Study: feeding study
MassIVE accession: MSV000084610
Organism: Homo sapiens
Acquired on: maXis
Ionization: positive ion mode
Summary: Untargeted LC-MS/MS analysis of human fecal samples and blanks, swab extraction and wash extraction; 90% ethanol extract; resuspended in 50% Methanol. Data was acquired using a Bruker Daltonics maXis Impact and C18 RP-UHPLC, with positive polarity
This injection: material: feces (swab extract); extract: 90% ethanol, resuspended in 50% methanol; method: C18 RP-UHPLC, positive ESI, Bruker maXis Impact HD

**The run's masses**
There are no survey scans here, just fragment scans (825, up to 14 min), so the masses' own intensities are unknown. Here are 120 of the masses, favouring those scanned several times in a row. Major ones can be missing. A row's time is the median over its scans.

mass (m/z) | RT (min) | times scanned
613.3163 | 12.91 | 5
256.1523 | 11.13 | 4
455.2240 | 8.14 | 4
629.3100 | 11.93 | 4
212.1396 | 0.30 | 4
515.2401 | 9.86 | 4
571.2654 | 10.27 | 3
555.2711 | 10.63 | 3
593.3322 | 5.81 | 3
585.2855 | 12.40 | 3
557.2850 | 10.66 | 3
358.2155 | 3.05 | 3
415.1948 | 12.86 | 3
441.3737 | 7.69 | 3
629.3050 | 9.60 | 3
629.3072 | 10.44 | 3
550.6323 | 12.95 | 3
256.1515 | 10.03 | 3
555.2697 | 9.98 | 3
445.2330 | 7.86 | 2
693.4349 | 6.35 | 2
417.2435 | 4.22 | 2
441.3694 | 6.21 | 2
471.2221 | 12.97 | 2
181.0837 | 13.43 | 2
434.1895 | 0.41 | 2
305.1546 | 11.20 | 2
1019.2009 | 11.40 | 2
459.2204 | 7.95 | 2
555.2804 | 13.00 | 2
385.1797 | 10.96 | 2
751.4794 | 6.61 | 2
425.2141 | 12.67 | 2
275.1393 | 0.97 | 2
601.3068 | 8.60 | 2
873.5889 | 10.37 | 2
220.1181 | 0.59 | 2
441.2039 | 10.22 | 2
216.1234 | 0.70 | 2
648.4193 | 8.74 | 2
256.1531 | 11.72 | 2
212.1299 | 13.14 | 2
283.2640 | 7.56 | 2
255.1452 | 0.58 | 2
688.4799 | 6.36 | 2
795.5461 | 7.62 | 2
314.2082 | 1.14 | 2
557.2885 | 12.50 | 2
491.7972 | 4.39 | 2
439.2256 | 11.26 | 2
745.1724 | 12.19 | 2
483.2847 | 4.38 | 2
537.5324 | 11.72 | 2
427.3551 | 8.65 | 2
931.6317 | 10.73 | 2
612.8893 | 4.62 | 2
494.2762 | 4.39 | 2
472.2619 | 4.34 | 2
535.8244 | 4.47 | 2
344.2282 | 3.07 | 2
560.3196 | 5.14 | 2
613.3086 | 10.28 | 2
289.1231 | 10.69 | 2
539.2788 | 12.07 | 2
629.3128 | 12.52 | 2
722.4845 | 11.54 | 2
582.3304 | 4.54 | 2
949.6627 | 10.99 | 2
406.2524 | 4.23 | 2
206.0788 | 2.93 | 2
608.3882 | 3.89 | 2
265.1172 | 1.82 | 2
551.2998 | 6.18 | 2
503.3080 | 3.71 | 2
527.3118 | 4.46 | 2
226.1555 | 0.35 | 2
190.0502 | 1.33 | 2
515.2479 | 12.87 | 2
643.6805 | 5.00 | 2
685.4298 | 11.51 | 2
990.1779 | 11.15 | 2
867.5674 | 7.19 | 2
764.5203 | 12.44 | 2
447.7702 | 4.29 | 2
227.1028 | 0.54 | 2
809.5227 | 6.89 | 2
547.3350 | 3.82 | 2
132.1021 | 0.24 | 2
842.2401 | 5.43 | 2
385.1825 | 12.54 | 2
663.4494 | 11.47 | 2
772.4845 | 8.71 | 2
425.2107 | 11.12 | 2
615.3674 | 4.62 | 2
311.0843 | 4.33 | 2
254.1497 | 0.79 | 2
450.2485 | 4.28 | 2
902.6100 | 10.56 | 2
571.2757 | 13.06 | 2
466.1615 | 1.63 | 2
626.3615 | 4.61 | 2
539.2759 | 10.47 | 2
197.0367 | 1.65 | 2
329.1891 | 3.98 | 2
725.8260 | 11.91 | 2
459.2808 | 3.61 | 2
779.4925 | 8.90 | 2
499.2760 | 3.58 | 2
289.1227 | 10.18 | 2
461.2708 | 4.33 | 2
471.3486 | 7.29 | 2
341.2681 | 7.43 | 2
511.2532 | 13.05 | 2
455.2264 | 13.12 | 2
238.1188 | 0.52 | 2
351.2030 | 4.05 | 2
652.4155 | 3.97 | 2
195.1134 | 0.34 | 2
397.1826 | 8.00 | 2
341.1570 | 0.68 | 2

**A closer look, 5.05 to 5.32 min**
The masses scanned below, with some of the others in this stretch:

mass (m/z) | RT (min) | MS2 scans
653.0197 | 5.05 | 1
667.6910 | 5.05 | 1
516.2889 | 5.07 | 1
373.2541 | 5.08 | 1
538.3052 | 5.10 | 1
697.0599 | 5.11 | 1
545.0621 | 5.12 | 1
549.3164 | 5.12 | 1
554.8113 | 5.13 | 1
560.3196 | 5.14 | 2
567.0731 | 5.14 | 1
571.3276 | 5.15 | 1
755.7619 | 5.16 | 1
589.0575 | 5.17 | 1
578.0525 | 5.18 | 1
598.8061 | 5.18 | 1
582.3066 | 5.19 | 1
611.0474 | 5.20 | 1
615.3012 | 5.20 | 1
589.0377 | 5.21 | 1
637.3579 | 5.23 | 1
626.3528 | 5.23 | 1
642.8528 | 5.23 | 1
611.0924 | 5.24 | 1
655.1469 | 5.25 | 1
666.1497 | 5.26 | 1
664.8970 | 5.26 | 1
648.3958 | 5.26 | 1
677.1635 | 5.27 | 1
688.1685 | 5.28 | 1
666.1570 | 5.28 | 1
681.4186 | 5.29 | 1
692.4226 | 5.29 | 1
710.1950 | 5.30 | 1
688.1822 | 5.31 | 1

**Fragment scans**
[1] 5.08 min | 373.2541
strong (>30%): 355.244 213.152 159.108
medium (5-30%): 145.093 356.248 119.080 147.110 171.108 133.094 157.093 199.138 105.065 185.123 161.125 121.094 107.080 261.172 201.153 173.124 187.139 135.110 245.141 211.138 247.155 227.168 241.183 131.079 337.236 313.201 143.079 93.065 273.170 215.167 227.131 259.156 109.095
Neutral losses: H2O to 355.244. Low-mass fragments fit 119.080 C4H11N2O2+, 107.080 C3H11N2O2+, 105.065 C3H9N2O2+.

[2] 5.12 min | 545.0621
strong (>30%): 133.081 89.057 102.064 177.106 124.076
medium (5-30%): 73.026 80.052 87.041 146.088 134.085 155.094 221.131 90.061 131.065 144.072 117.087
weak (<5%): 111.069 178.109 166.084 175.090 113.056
Unassigned.

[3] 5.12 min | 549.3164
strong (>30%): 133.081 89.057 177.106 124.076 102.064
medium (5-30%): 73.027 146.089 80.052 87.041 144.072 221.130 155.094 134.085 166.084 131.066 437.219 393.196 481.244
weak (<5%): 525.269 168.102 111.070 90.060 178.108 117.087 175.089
Best ion formula, uncertain: C23H49O14+. A better scan would help confirm this. Some main peaks are unassigned, so the spectrum may be mixed.

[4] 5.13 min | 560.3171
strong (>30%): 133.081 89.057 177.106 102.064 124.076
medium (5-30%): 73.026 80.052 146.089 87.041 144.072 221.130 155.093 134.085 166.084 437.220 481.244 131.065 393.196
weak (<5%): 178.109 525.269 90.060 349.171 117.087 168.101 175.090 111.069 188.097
Best ion formula, uncertain: C29H47NNaO8+. Another ion of the same compound would help confirm this. Some main peaks are unassigned, so the spectrum may be mixed.

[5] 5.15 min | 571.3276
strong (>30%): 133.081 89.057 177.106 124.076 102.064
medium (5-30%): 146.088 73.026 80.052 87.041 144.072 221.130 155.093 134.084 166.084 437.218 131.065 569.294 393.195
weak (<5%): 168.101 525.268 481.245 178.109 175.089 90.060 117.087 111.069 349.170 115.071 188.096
Best ion formula, uncertain: C32H44N4NaO4+. Another ion of the same compound would help confirm this.

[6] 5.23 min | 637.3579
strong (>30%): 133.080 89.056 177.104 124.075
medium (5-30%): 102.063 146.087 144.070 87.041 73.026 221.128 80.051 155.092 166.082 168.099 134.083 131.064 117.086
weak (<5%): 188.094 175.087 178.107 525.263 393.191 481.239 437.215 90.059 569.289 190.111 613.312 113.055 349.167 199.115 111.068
Best ion formula, uncertain: C32H54NaO11+. Another ion of the same compound would help confirm this. Some main peaks are unassigned, so the spectrum may be mixed.

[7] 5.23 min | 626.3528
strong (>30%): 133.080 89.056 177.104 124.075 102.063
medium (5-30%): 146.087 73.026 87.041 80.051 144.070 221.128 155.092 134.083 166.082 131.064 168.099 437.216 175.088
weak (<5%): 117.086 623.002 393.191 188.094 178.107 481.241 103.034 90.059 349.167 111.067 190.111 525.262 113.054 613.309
Best ion formula, uncertain: C32H52NO11+. A better scan would help confirm this. Some main peaks are unassigned, so the spectrum may be mixed.

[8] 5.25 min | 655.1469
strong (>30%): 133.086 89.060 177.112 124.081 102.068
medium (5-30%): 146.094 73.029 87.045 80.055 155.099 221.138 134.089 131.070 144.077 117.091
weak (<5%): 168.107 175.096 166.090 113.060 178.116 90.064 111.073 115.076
Low-mass fragments fit 89.060 C4H9O2+, 87.045 C4H7O2+, 73.029 C3H5O2+. Commonly read as 89.060 (polyethylene glycol unit), though other structures fit.

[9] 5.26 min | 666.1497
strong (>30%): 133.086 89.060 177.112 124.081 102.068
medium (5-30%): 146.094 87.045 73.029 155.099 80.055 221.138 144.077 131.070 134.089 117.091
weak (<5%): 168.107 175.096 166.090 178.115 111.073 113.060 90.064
Low-mass fragments fit 89.060 C4H9O2+, 87.045 C4H7O2+, 73.029 C3H5O2+. Commonly read as 89.060 (polyethylene glycol unit), though other structures fit.

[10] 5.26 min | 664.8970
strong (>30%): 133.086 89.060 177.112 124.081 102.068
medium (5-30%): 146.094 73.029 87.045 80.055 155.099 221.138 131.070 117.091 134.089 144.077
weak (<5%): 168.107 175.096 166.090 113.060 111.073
Low-mass fragments fit 89.060 C4H9O2+, 87.045 C4H7O2+, 73.029 C3H5O2+. Commonly read as 89.060 (polyethylene glycol unit), though other structures fit.

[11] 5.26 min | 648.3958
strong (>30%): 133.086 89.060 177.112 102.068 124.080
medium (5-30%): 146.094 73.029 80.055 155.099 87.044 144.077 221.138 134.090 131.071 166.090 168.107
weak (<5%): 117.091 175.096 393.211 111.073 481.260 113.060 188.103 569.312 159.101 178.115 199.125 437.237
Low-mass fragments fit 89.060 C4H9O2+, 87.044 C4H7O2+, 73.029 C3H5O2+. Commonly read as 89.060 (polyethylene glycol unit), though other structures fit.

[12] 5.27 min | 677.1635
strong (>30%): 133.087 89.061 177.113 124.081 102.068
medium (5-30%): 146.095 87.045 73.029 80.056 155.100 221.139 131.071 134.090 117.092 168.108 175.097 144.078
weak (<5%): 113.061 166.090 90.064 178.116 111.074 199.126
Low-mass fragments fit 89.061 C4H9O2+, 87.045 C4H7O2+, 73.029 C3H5O2+. Commonly read as 89.061 (polyethylene glycol unit), though other structures fit.

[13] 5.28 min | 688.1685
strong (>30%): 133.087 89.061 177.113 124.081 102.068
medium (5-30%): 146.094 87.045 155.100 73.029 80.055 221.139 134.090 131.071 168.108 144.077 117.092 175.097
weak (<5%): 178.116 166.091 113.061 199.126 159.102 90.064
Low-mass fragments fit 89.061 C4H9O2+, 87.045 C4H7O2+, 73.029 C3H5O2+. Commonly read as 89.061 (polyethylene glycol unit), though other structures fit.

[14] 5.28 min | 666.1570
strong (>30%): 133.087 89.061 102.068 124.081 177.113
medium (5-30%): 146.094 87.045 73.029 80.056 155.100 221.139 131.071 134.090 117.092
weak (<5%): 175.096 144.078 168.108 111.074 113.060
Low-mass fragments fit 89.061 C4H9O2+, 87.045 C4H7O2+, 73.029 C3H5O2+. Commonly read as 89.061 (polyethylene glycol unit), though other structures fit.

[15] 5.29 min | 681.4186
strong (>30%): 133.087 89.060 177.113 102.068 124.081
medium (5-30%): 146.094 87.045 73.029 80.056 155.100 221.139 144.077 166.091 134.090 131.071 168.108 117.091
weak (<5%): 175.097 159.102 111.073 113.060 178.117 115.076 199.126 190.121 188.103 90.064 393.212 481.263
Low-mass fragments fit 89.060 C4H9O2+, 87.045 C4H7O2+, 73.029 C3H5O2+. Commonly read as 89.060 (polyethylene glycol unit), though other structures fit.

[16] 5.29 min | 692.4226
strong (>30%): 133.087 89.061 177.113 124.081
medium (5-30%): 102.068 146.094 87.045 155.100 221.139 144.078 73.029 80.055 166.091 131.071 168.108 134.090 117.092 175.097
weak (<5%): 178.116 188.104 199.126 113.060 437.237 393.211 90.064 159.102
Low-mass fragments fit 89.061 C4H9O2+, 87.045 C4H7O2+, 73.029 C3H5O2+. Commonly read as 89.061 (polyethylene glycol unit), though other structures fit.

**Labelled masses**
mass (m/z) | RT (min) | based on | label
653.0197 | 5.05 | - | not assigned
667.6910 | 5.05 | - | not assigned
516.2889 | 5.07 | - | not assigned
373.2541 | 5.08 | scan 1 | not assigned
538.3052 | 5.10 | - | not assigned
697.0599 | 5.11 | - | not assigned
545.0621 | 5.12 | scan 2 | not assigned
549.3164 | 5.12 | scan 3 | tentatively C23H49O14+ (the spectrum may be mixed)
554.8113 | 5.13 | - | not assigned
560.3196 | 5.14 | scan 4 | tentatively C29H47NNaO8+ (the spectrum may be mixed)
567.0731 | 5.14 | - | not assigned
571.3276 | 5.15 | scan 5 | tentatively C32H44N4NaO4+
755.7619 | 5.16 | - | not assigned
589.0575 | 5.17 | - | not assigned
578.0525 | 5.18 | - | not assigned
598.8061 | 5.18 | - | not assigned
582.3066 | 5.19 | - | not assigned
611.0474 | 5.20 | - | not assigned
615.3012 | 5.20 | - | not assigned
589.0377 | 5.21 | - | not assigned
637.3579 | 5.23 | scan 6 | tentatively C32H54NaO11+ (the spectrum may be mixed)
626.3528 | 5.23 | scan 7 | tentatively C32H52NO11+ (the spectrum may be mixed)
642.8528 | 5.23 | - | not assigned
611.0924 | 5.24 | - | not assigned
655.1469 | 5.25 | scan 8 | not assigned
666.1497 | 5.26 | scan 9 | not assigned
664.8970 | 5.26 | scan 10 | not assigned
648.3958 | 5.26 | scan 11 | not assigned
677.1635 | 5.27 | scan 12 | not assigned
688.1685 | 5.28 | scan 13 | not assigned
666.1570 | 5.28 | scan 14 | not assigned
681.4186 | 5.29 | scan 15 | not assigned
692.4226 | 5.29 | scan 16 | not assigned
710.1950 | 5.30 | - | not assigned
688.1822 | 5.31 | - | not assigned